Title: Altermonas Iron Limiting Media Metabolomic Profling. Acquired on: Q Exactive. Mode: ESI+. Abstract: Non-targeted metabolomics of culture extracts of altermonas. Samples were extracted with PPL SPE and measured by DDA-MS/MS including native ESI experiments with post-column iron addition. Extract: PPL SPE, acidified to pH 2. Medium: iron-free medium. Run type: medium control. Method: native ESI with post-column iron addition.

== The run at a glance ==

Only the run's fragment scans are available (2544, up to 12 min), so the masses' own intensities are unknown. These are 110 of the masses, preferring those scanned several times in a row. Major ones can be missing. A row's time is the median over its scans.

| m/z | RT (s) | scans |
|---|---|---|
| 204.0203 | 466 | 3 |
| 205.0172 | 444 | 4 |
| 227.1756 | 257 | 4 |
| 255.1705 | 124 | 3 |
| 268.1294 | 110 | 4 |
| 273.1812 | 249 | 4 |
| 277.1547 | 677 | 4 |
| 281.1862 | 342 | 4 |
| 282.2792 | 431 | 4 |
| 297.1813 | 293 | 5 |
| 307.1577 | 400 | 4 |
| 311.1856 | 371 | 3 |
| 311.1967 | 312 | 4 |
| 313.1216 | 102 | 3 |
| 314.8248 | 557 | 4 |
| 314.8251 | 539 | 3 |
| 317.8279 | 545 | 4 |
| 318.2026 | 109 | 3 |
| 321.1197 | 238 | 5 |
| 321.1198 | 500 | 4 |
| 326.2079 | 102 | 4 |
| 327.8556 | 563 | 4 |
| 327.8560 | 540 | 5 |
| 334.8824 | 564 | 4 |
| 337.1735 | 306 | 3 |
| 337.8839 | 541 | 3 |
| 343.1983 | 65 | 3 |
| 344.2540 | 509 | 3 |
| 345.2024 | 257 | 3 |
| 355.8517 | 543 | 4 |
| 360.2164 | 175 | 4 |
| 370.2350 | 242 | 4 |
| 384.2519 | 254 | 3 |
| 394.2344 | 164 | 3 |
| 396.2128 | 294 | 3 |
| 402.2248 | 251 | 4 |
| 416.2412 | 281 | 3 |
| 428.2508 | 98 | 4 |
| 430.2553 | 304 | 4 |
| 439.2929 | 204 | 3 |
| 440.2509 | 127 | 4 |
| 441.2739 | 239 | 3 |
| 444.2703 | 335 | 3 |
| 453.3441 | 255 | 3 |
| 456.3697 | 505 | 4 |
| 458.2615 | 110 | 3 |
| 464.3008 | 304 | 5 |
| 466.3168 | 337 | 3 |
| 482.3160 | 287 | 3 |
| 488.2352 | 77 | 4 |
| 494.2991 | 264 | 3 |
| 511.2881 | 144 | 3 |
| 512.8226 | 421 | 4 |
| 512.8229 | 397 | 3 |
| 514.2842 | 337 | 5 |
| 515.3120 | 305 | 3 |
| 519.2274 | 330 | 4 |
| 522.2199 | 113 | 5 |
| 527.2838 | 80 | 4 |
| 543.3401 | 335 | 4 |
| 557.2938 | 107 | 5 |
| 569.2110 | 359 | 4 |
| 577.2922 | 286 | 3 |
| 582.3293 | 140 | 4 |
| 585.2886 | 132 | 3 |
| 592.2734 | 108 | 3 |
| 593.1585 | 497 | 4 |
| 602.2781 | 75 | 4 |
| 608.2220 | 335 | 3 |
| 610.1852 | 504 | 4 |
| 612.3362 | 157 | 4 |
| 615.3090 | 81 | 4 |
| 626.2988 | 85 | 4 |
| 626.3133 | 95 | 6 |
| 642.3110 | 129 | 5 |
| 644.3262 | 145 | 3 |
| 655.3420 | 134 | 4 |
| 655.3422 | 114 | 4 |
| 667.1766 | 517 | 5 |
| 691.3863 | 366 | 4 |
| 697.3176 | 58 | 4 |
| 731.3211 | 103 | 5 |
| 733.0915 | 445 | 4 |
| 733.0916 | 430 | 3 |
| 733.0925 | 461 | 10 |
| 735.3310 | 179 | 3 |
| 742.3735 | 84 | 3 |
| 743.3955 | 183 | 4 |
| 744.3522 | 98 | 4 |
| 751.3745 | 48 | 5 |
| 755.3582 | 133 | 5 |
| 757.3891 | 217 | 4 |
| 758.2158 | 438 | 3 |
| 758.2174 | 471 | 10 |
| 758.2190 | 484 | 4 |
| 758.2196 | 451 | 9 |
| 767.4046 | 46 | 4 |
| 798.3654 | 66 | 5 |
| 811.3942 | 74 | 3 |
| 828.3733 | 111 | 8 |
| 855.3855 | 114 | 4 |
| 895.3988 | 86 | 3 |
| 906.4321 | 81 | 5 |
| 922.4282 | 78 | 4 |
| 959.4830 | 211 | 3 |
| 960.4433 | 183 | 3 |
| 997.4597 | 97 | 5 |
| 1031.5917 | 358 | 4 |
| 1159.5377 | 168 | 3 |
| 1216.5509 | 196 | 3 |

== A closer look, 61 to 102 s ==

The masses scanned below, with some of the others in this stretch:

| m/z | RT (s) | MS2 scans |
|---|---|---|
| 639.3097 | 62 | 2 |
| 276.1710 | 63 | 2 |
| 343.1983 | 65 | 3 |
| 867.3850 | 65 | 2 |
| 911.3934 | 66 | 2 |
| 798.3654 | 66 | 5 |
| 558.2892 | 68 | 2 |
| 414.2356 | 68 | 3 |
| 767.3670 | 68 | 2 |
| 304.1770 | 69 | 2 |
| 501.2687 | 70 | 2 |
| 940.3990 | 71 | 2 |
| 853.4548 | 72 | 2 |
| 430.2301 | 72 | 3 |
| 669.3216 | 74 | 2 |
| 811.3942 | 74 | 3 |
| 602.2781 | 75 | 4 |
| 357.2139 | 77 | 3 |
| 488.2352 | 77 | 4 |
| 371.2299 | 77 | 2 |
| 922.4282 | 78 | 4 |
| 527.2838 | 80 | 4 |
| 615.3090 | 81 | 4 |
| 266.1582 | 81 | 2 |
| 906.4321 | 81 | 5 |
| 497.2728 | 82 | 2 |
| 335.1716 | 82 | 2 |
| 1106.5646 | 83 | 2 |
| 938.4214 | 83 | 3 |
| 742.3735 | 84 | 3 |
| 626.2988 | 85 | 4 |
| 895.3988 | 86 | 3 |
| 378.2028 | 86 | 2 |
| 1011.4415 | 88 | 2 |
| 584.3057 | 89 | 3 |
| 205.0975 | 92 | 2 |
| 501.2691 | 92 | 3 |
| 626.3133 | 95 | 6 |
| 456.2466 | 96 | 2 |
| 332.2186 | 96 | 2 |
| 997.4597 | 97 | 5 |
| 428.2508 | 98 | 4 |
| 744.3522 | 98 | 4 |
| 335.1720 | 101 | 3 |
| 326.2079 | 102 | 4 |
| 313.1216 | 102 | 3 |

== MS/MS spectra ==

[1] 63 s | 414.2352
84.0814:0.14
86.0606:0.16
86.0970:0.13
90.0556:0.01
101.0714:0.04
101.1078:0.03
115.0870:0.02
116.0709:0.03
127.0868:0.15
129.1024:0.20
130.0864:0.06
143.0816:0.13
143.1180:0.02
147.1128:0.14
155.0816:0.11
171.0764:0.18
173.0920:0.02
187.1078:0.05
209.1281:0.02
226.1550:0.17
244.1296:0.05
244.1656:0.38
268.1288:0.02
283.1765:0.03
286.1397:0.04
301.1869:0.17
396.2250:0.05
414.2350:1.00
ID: [M+H]+ of C18H31N5O6; probably NCCCCC(NC(=O)C1CCCN1C(=O)CNC(=O)C1CC(O)CN1)C(=O)O or a near isomer. Likely class: Polypeptides.
Peak assignments:
- 414.2350 = precursor
- 396.2250 = C18H30N5O5+
- 301.1869 = C13H25N4O4+
- 286.1397 = C12H20N3O5+
- 283.1765 = C13H23N4O3+
- 268.1288 = C12H18N3O4+
- 244.1656 = C11H22N3O3+
- 244.1296 = C10H18N3O4+
- 226.1550 = C11H20N3O2+
- 209.1281 = C11H17N2O2+
- 187.1078 = C8H15N2O3+
- 173.0920 = C7H13N2O3+
- 171.0764 = C7H11N2O3+
- 155.0816 = C7H11N2O2+
- 147.1128 = C6H15N2O2+
- 143.1180 = C7H15N2O+
- 143.0816 = C6H11N2O2+
- 130.0864 = C6H12NO2+
- 129.1024 = C6H13N2O+
- 127.0868 = C6H11N2O+
- 116.0709 = C5H10NO2+
- 115.0870 = C5H11N2O+
- 101.1078 = C5H13N2+
- 101.0714 = C4H9N2O+
- 86.0970 = C5H12N+
- 86.0606 = C4H8NO+
- 84.0814 = C5H10N+

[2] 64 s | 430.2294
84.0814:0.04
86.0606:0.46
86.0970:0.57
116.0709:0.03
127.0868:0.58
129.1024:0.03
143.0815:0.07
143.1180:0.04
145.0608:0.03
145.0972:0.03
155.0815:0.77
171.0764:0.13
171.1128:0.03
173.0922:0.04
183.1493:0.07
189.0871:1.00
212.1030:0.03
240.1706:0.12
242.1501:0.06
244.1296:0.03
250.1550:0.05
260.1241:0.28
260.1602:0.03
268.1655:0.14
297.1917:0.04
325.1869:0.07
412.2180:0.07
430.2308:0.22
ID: C18H32N5O7+; most likely C18H31N5O7 as [M+H]+. No structure assigned. Likely class: Polypeptides.
Possible structures for C18H31N5O7 [M+H]+ (probability):
- 7% CC(C)CC(NC(=O)C1CCCN1C(=O)CN)C(=O)NCC(=O)NC(CO)C(=O)O
- 4% CCC(C)C(NC(=O)C1CCCN1C(=O)CN)C(=O)NCC(=O)NC(CO)C(=O)O
- 89% none of these
Peak assignments:
- 430.2308 = precursor
- 412.2180 = C18H30N5O6+
- 325.1869 = C15H25N4O4+
- 268.1655 = C13H22N3O3+
- 260.1241 = C10H18N3O5+
- 250.1550 = C13H20N3O2+
- 242.1501 = C11H20N3O3+
- 240.1706 = C12H22N3O2+
- 189.0871 = C7H13N2O4+
- 183.1493 = C10H19N2O+
- 173.0922 = C7H13N2O3+
- 171.0764 = C7H11N2O3+
- 155.0815 = C7H11N2O2+
- 143.0815 = C6H11N2O2+
- 127.0868 = C6H11N2O+
- 86.0970 = C5H12N+
- 86.0606 = C4H8NO+
- 84.0814 = C5H10N+

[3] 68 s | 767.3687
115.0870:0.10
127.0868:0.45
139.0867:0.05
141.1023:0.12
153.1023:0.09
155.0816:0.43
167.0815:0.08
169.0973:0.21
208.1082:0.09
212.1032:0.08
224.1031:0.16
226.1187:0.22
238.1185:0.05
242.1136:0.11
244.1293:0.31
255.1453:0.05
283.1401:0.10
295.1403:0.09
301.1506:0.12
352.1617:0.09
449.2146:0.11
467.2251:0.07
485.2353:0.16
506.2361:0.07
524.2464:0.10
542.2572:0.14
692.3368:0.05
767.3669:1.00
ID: C32H51N10O12+; most likely C32H50N10O12 as [M+H]+. No structure assigned.
Possible structures for C32H50N10O12 [M+H]+ (probability):
- 12% CC(NC(=O)C1CCCN1C(=O)CN)C(=O)NCC(=O)N1CCCC1C(=O)NC(CO)C(=O)NCC(=O)N1CCCC1C(=O)NC(C)C(=O)NCC(=O)O (in silico)
- 88% none of these
Peak assignments:
- 767.3669 = precursor
- 692.3368 = C30H46N9O10+
- 542.2572 = C22H36N7O9+
- 244.1293 = C10H18N3O4+
- 242.1136 = C10H16N3O4+
- 238.1185 = C11H16N3O3+
- 226.1187 = C10H16N3O3+
- 224.1031 = C10H14N3O3+
- 212.1032 = C9H14N3O3+
- 208.1082 = C10H14N3O2+
- 169.0973 = C8H13N2O2+
- 167.0815 = C8H11N2O2+
- 155.0816 = C7H11N2O2+
- 153.1023 = C8H13N2O+
- 141.1023 = C7H13N2O+
- 139.0867 = C7H11N2O+
- 127.0868 = C6H11N2O+
- 115.0870 = C5H11N2O+

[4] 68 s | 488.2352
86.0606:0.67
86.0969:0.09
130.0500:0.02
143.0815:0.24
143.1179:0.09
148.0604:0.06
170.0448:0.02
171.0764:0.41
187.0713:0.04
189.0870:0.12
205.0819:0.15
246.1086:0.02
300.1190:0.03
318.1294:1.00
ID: [M+H]+ of C20H33N5O9; a weak lead is CC(C)CC(NC(=O)CN)C(=O)N1CC(O)CC1C(=O)NCC(=O)NC(CCC(=O)O)C(=O)O or something close to it. Likely class: Carboxylic acids and derivatives.
Possible structures for C20H33N5O9 [M+H]+ (probability):
- 41% CC(C)CC(NC(=O)CN)C(=O)N1CC(O)CC1C(=O)NCC(=O)NC(CCC(=O)O)C(=O)O
- 4% CCC(C)C(NC(=O)CN)C(=O)N1CC(O)CC1C(=O)NCC(=O)NC(CCC(=O)O)C(=O)O (in silico)
- 55% none of these
Peak assignments:
- 318.1294 = C12H20N3O7+
- 205.0819 = C7H13N2O5+
- 189.0870 = C7H13N2O4+
- 171.0764 = C7H11N2O3+
- 148.0604 = C5H10NO4+
- 143.1179 = C7H15N2O+
- 143.0815 = C6H11N2O2+
- 86.0969 = C5H12N+
- 86.0606 = C4H8NO+

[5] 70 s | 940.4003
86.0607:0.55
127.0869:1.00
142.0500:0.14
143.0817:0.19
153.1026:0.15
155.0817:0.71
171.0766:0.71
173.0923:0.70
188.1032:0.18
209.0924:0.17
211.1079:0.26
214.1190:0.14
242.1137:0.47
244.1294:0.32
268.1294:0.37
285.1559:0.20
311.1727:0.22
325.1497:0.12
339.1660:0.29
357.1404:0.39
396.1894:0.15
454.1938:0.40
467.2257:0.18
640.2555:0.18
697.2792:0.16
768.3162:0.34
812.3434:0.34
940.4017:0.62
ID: Small ions: 173.0923 C7H13N2O3+, 171.0766 C7H11N2O3+, 155.0817 C7H11N2O2+, 153.1026 C8H13N2O+, 143.0817 C6H11N2O2+, 142.0500 C6H8NO3+, 127.0869 C6H11N2O+, 86.0607 C4H8NO+.

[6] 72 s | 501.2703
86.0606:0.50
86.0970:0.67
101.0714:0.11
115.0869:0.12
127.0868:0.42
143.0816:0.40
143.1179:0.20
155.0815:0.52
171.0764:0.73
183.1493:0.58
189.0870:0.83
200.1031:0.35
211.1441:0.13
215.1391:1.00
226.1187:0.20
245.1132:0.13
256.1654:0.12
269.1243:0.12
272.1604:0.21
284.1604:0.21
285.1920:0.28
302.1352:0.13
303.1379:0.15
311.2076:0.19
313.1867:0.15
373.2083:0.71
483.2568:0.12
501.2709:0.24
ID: Candidate ion formulas, none certain: C26H37N4O6+ 0.20. Small ions: 171.0764 C7H11N2O3+, 143.0816 C6H11N2O2+, 127.0868 C6H11N2O+, 115.0869 C5H11N2O+, 101.0714 C4H9N2O+, 86.0970 C5H12N+, 86.0606 C4H8NO+. Often a marker: 86.0970 (leucine or isoleucine immonium); isomers are possible.

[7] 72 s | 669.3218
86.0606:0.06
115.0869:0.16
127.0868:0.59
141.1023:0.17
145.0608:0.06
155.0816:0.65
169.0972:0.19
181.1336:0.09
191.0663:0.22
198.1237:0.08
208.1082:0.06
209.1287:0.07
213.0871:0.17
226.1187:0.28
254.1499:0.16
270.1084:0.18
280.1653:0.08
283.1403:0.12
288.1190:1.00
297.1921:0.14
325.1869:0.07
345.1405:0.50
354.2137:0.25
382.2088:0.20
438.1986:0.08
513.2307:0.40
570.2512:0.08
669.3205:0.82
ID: Tentative composition C28H45N8O11+.
Peak assignments:
- 669.3205 = precursor
- 570.2512 = C23H36N7O10+
- 513.2307 = C21H33N6O9+
- 288.1190 = C11H18N3O6+
- 280.1653 = C14H22N3O3+
- 270.1084 = C11H16N3O5+
- 254.1499 = C12H20N3O3+
- 226.1187 = C10H16N3O3+
- 213.0871 = C9H13N2O4+
- 209.1287 = C11H17N2O2+
- 208.1082 = C10H14N3O2+
- 198.1237 = C9H16N3O2+
- 191.0663 = C6H11N2O5+
- 181.1336 = C10H17N2O+
- 169.0972 = C8H13N2O2+
- 155.0816 = C7H11N2O2+
- 145.0608 = C5H9N2O3+
- 141.1023 = C7H13N2O+
- 127.0868 = C6H11N2O+
- 115.0869 = C5H11N2O+
- 86.0606 = C4H8NO+

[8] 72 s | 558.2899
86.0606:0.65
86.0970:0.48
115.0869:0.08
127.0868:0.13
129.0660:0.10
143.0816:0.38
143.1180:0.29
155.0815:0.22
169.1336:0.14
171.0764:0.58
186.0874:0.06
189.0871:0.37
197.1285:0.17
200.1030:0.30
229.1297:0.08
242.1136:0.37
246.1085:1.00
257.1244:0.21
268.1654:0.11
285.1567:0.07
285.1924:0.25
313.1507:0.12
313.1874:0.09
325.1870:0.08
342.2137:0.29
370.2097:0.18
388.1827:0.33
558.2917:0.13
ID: Tentative composition C23H40N7O9+. A better scan would help confirm this.
Peak assignments:
- 558.2917 = precursor
- 388.1827 = C15H26N5O7+
- 370.2097 = C16H28N5O5+
- 285.1924 = C13H25N4O3+
- 285.1567 = C12H21N4O4+
- 268.1654 = C13H22N3O3+
- 246.1085 = C9H16N3O5+
- 242.1136 = C10H16N3O4+
- 229.1297 = C9H17N4O3+
- 200.1030 = C8H14N3O3+
- 197.1285 = C10H17N2O2+
- 189.0871 = C7H13N2O4+
- 186.0874 = C7H12N3O3+
- 171.0764 = C7H11N2O3+
- 169.1336 = C9H17N2O+
- 155.0815 = C7H11N2O2+
- 143.1180 = C7H15N2O+
- 143.0816 = C6H11N2O2+
- 129.0660 = C5H9N2O2+
- 127.0868 = C6H11N2O+
- 115.0869 = C5H11N2O+
- 86.0970 = C5H12N+
- 86.0606 = C4H8NO+

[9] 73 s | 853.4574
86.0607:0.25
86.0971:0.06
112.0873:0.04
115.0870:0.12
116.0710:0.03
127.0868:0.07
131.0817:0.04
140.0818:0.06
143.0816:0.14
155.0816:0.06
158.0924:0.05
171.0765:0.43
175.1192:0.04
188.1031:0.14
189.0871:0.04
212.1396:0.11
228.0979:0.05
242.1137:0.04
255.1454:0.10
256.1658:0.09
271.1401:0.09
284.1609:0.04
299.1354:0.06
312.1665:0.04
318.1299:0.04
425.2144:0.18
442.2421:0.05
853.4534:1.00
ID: Tentative composition C36H61N12O12+.
Peak assignments:
- 853.4534 = precursor
- 256.1658 = C12H22N3O3+
- 242.1137 = C10H16N3O4+
- 228.0979 = C9H14N3O4+
- 212.1396 = C10H18N3O2+
- 189.0871 = C7H13N2O4+
- 188.1031 = C7H14N3O3+
- 175.1192 = C6H15N4O2+
- 171.0765 = C7H11N2O3+
- 158.0924 = C6H12N3O2+
- 155.0816 = C7H11N2O2+
- 143.0816 = C6H11N2O2+
- 140.0818 = C6H10N3O+
- 131.0817 = C5H11N2O2+
- 127.0868 = C6H11N2O+
- 116.0710 = C5H10NO2+
- 115.0870 = C5H11N2O+
- 112.0873 = C5H10N3+
- 86.0971 = C5H12N+
- 86.0607 = C4H8NO+

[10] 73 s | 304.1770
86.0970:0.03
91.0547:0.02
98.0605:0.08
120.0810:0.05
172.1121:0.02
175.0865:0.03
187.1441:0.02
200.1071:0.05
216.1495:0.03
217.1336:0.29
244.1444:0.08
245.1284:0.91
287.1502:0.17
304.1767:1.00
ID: [M+H]+ of C15H21N5O2; a weak lead is N=C(N)NCCCC1NC(=O)C(Cc2ccccc2)NC1=O or something close to it. Likely class: Carboxylic acids and derivatives.
Peak assignments:
- 304.1767 = precursor
- 287.1502 = C15H19N4O2+
- 245.1284 = C14H17N2O2+
- 244.1444 = C14H18N3O+
- 217.1336 = C13H17N2O+
- 200.1071 = C13H14NO+
- 120.0810 = C8H10N+
- 98.0605 = C5H8NO+

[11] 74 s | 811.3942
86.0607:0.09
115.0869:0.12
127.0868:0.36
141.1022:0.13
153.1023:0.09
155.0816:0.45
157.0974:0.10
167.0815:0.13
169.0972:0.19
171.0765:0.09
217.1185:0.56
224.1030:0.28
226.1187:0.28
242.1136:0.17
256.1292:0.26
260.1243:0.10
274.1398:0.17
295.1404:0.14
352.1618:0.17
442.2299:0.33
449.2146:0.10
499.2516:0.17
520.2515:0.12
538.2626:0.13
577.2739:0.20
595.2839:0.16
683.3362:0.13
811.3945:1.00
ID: C34H55N10O13+; most likely C34H54N10O13 as [M+H]+. No structure assigned.
Possible structures for C34H54N10O13 [M+H]+ (probability):
- 13% CC(N)C(=O)NCC(=O)N1CCCC1C(=O)NC(CO)C(=O)NCC(=O)N1CCCC1C(=O)NC(C)C(=O)NCC(=O)N1CCCC1C(=O)NC(C(=O)O)C(C)O (in silico)
- 87% none of these
Peak assignments:
- 811.3945 = precursor
- 274.1398 = C11H20N3O5+
- 260.1243 = C10H18N3O5+
- 256.1292 = C11H18N3O4+
- 242.1136 = C10H16N3O4+
- 226.1187 = C10H16N3O3+
- 224.1030 = C10H14N3O3+
- 217.1185 = C9H17N2O4+
- 171.0765 = C7H11N2O3+
- 169.0972 = C8H13N2O2+
- 167.0815 = C8H11N2O2+
- 157.0974 = C7H13N2O2+
- 155.0816 = C7H11N2O2+
- 153.1023 = C8H13N2O+
- 141.1022 = C7H13N2O+
- 127.0868 = C6H11N2O+
- 115.0869 = C5H11N2O+
- 86.0607 = C4H8NO+

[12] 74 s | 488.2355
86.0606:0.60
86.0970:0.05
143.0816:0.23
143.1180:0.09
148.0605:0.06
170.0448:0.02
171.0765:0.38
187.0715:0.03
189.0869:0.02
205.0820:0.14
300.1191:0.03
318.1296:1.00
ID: [M+H]+ of C20H33N5O9; a weak lead is CC(C)CC(NC(=O)CN)C(=O)N1CC(O)CC1C(=O)NCC(=O)NC(CCC(=O)O)C(=O)O or something close to it. Likely class: Carboxylic acids and derivatives.
Possible structures for C20H33N5O9 [M+H]+ (probability):
- 41% CC(C)CC(NC(=O)CN)C(=O)N1CC(O)CC1C(=O)NCC(=O)NC(CCC(=O)O)C(=O)O
- 4% CCC(C)C(NC(=O)CN)C(=O)N1CC(O)CC1C(=O)NCC(=O)NC(CCC(=O)O)C(=O)O (in silico)
- 55% none of these
Peak assignments:
- 318.1296 = C12H20N3O7+
- 205.0820 = C7H13N2O5+
- 171.0765 = C7H11N2O3+
- 148.0605 = C5H10NO4+
- 143.1180 = C7H15N2O+
- 143.0816 = C6H11N2O2+
- 86.0970 = C5H12N+
- 86.0606 = C4H8NO+

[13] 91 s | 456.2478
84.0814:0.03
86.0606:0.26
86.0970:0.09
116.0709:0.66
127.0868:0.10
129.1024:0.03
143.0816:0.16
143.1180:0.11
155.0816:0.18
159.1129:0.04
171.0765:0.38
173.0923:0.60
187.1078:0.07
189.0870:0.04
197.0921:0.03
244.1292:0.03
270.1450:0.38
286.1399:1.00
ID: C20H34N5O7+; most likely C20H33N5O7 as [M+H]+. No structure assigned. Likely class: Carboxylic acids and derivatives. A better scan would help confirm this.
Peak assignments:
- 286.1399 = C12H20N3O5+
- 270.1450 = C12H20N3O4+
- 189.0870 = C7H13N2O4+
- 187.1078 = C8H15N2O3+
- 173.0923 = C7H13N2O3+
- 171.0765 = C7H11N2O3+
- 155.0816 = C7H11N2O2+
- 143.1180 = C7H15N2O+
- 143.0816 = C6H11N2O2+
- 127.0868 = C6H11N2O+
- 116.0709 = C5H10NO2+
- 86.0970 = C5H12N+
- 86.0606 = C4H8NO+

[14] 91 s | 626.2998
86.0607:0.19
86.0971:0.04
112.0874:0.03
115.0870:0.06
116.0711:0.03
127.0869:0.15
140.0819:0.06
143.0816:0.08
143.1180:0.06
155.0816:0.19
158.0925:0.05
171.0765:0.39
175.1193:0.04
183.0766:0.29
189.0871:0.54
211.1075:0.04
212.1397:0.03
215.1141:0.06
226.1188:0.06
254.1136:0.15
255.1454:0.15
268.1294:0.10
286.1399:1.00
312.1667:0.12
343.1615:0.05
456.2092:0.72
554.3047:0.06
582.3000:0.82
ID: Candidate ion formulas, none certain: C23H44N7O13+ 0.10. Small ions: 171.0765 C7H11N2O3+, 155.0816 C7H11N2O2+, 143.1180 C7H15N2O+, 143.0816 C6H11N2O2+, 140.0819 C6H10N3O+, 127.0869 C6H11N2O+, 115.0870 C5H11N2O+, 86.0607 C4H8NO+.

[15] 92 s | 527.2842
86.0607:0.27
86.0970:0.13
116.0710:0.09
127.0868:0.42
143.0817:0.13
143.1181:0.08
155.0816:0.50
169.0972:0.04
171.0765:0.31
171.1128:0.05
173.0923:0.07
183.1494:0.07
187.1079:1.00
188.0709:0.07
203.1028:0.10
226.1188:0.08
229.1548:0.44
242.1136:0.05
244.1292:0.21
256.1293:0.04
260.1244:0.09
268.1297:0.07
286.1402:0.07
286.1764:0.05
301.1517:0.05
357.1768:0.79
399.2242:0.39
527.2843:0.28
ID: C23H39N6O8+; most likely C23H38N6O8 as [M+H]+. No structure assigned. Likely class: Polypeptides. A better scan would help confirm this.
Possible structures for C23H38N6O8 [M+H]+ (probability):
- 7% CC(C)CC(NC(=O)CN)C(=O)NC(C)C(=O)NCC(=O)N1CCCC1C(=O)N1C(O)CCC1C(=O)O
- 4% CC(C)CC(NC(=O)CN)C(=O)NC(C)C(=O)NCC(=O)N1CCCC1C(=O)N1CC(O)CC1C(=O)O (in silico)
- 89% none of these
Peak assignments:
- 527.2843 = precursor
- 399.2242 = C18H31N4O6+
- 357.1768 = C15H25N4O6+
- 301.1517 = C12H21N4O5+
- 286.1764 = C13H24N3O4+
- 286.1402 = C12H20N3O5+
- 268.1297 = C12H18N3O4+
- 260.1244 = C10H18N3O5+
- 256.1293 = C11H18N3O4+
- 244.1292 = C10H18N3O4+
- 242.1136 = C10H16N3O4+
- 229.1548 = C11H21N2O3+
- 226.1188 = C10H16N3O3+
- 203.1028 = C8H15N2O4+
- 188.0709 = C11H10NO2+
- 187.1079 = C8H15N2O3+
- 183.1494 = C10H19N2O+
- 173.0923 = C7H13N2O3+
- 171.1128 = C8H15N2O2+
- 171.0765 = C7H11N2O3+
- 169.0972 = C8H13N2O2+
- 155.0816 = C7H11N2O2+
- 143.1181 = C7H15N2O+
- 143.0817 = C6H11N2O2+
- 127.0868 = C6H11N2O+
- 116.0710 = C5H10NO2+
- 86.0970 = C5H12N+
- 86.0607 = C4H8NO+

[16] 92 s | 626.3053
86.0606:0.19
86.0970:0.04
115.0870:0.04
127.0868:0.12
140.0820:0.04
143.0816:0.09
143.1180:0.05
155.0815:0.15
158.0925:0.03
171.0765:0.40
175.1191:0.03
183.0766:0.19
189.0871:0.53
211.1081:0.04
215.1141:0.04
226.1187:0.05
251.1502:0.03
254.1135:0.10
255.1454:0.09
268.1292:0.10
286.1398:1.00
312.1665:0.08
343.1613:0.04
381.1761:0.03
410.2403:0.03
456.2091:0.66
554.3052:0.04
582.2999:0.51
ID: Small ions: 171.0765 C7H11N2O3+, 143.1180 C7H15N2O+, 143.0816 C6H11N2O2+, 127.0868 C6H11N2O+, 86.0606 C4H8NO+.

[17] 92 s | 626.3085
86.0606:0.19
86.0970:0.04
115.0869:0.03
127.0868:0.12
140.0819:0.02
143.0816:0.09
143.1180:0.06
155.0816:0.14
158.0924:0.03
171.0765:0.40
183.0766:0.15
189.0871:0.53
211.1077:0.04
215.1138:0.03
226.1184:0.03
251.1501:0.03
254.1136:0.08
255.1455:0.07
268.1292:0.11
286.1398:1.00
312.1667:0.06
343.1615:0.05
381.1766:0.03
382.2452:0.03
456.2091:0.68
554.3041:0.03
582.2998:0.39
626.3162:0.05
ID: Small ions: 171.0765 C7H11N2O3+, 155.0816 C7H11N2O2+, 143.1180 C7H15N2O+, 143.0816 C6H11N2O2+, 127.0868 C6H11N2O+, 86.0606 C4H8NO+.

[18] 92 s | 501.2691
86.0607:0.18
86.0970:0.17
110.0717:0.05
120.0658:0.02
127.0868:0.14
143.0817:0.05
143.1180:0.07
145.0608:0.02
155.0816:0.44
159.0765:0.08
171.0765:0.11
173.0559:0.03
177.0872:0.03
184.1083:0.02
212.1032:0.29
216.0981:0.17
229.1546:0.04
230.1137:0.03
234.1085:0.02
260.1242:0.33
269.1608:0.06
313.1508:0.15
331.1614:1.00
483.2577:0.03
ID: C21H37N6O8+; most likely C21H36N6O8 as [M+H]+. No structure assigned. Likely class: Polypeptides.
Peak assignments:
- 331.1614 = C13H23N4O6+
- 313.1508 = C13H21N4O5+
- 260.1242 = C10H18N3O5+
- 216.0981 = C8H14N3O4+
- 212.1032 = C9H14N3O3+
- 171.0765 = C7H11N2O3+
- 159.0765 = C6H11N2O3+
- 155.0816 = C7H11N2O2+
- 143.1180 = C7H15N2O+
- 143.0817 = C6H11N2O2+
- 127.0868 = C6H11N2O+
- 110.0717 = C5H8N3+
- 86.0970 = C5H12N+
- 86.0607 = C4H8NO+

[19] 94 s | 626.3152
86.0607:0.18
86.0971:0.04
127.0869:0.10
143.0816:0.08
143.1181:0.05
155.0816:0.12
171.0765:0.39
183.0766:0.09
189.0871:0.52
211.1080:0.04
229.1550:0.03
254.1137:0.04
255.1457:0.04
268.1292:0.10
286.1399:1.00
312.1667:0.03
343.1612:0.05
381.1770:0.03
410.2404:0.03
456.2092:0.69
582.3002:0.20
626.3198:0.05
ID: C27H44N7O10+; most likely C27H43N7O10 as [M+H]+. No structure assigned.
Peak assignments:
- 626.3198 = precursor
- 582.3002 = C26H42N6O9+•
- 456.2092 = C19H30N5O8+
- 286.1399 = C12H20N3O5+
- 268.1292 = C12H18N3O4+
- 189.0871 = C7H13N2O4+
- 183.0766 = C8H11N2O3+
- 171.0765 = C7H11N2O3+
- 155.0816 = C7H11N2O2+
- 143.1181 = C7H15N2O+
- 143.0816 = C6H11N2O2+
- 127.0869 = C6H11N2O+
- 86.0607 = C4H8NO+

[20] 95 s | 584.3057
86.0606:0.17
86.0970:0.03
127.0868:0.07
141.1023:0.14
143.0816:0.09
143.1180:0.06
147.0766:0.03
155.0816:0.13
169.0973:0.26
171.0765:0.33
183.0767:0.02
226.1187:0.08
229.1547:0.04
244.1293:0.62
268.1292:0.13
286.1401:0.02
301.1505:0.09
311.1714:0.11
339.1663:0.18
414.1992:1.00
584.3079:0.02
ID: Tentative composition C25H42N7O9+.
Peak assignments:
- 584.3079 = precursor
- 414.1992 = C17H28N5O7+
- 268.1292 = C12H18N3O4+
- 244.1293 = C10H18N3O4+
- 226.1187 = C10H16N3O3+
- 171.0765 = C7H11N2O3+
- 169.0973 = C8H13N2O2+
- 155.0816 = C7H11N2O2+
- 143.1180 = C7H15N2O+
- 143.0816 = C6H11N2O2+
- 141.1023 = C7H13N2O+
- 127.0868 = C6H11N2O+
- 86.0606 = C4H8NO+

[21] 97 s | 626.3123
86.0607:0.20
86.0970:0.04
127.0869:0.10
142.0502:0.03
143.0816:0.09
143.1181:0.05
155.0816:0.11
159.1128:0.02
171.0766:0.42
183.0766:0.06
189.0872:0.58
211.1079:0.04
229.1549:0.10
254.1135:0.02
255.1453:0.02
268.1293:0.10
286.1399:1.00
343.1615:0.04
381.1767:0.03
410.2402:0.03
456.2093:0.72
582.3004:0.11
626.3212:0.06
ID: C27H44N7O10+; most likely C27H43N7O10 as [M+H]+. No structure assigned.
Peak assignments:
- 626.3212 = precursor
- 582.3004 = C26H42N6O9+•
- 456.2093 = C19H30N5O8+
- 286.1399 = C12H20N3O5+
- 268.1293 = C12H18N3O4+
- 229.1549 = C11H21N2O3+
- 189.0872 = C7H13N2O4+
- 183.0766 = C8H11N2O3+
- 171.0766 = C7H11N2O3+
- 155.0816 = C7H11N2O2+
- 143.1181 = C7H15N2O+
- 143.0816 = C6H11N2O2+
- 127.0869 = C6H11N2O+
- 86.0970 = C5H12N+
- 86.0607 = C4H8NO+

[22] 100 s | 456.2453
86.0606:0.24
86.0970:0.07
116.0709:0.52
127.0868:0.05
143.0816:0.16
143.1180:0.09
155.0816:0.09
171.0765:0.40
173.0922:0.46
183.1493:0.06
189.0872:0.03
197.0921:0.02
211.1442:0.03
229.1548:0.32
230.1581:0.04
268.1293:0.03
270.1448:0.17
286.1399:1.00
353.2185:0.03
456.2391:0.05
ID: C20H34N5O7+; most likely C20H33N5O7 as [M+H]+. No structure assigned. Likely class: Carboxylic acids and derivatives.
Peak assignments:
- 286.1399 = C12H20N3O5+
- 270.1448 = C12H20N3O4+
- 229.1548 = C11H21N2O3+
- 183.1493 = C10H19N2O+
- 173.0922 = C7H13N2O3+
- 171.0765 = C7H11N2O3+
- 155.0816 = C7H11N2O2+
- 143.1180 = C7H15N2O+
- 143.0816 = C6H11N2O2+
- 127.0868 = C6H11N2O+
- 116.0709 = C5H10NO2+
- 86.0970 = C5H12N+
- 86.0606 = C4H8NO+

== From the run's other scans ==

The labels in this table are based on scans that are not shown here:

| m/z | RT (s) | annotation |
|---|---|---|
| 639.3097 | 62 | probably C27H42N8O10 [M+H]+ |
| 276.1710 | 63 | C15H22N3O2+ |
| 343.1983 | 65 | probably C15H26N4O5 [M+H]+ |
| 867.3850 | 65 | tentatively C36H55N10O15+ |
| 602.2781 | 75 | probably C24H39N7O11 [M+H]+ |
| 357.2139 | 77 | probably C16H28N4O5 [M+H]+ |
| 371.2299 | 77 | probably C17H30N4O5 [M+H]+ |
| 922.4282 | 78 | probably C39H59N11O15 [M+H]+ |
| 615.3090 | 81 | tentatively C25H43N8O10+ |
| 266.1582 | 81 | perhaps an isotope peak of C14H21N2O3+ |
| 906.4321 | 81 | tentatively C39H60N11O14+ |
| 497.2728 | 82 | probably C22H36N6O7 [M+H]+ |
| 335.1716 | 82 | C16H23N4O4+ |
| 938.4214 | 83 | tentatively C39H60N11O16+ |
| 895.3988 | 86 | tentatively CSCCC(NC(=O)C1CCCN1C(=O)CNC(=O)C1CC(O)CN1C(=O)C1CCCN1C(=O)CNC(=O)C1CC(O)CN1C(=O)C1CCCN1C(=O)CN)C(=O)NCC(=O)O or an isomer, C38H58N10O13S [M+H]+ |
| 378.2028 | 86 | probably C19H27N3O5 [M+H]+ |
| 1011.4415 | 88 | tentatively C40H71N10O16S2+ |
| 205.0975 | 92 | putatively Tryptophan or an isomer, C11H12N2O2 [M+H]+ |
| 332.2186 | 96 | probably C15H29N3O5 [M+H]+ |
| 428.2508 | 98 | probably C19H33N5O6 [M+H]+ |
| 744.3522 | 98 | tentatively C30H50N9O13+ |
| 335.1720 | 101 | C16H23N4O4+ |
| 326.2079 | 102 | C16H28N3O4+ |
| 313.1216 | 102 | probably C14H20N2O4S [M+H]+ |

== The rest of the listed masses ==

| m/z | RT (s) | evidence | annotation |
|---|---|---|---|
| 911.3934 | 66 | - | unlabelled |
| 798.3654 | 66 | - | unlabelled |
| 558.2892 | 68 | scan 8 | tentatively C23H40N7O9+ |
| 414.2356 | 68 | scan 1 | likely NCCCCC(NC(=O)C1CCCN1C(=O)CNC(=O)C1CC(O)CN1)C(=O)O or an isomer, C18H31N5O6 [M+H]+ |
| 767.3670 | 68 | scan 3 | probably C32H50N10O12 [M+H]+ |
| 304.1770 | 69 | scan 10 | tentatively N=C(N)NCCCC1NC(=O)C(Cc2ccccc2)NC1=O or an isomer, C15H21N5O2 [M+H]+ |
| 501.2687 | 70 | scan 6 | unlabelled |
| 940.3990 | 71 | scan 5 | unlabelled |
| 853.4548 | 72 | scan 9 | tentatively C36H61N12O12+ |
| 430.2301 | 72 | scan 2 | probably C18H31N5O7 [M+H]+ |
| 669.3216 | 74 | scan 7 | tentatively C28H45N8O11+ |
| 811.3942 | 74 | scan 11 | probably C34H54N10O13 [M+H]+ |
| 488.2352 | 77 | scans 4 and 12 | tentatively CC(C)CC(NC(=O)CN)C(=O)N1CC(O)CC1C(=O)NCC(=O)NC(CCC(=O)O)C(=O)O or an isomer, C20H33N5O9 [M+H]+ |
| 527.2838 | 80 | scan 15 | probably C23H38N6O8 [M+H]+ |
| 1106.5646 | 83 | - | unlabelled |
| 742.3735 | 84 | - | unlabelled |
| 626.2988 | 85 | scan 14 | unlabelled |
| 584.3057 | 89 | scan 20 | tentatively C25H42N7O9+ |
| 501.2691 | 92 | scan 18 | probably C21H36N6O8 [M+H]+ |
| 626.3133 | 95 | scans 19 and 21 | probably C27H43N7O10 [M+H]+ |
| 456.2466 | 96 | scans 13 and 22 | probably C20H33N5O7 [M+H]+ |
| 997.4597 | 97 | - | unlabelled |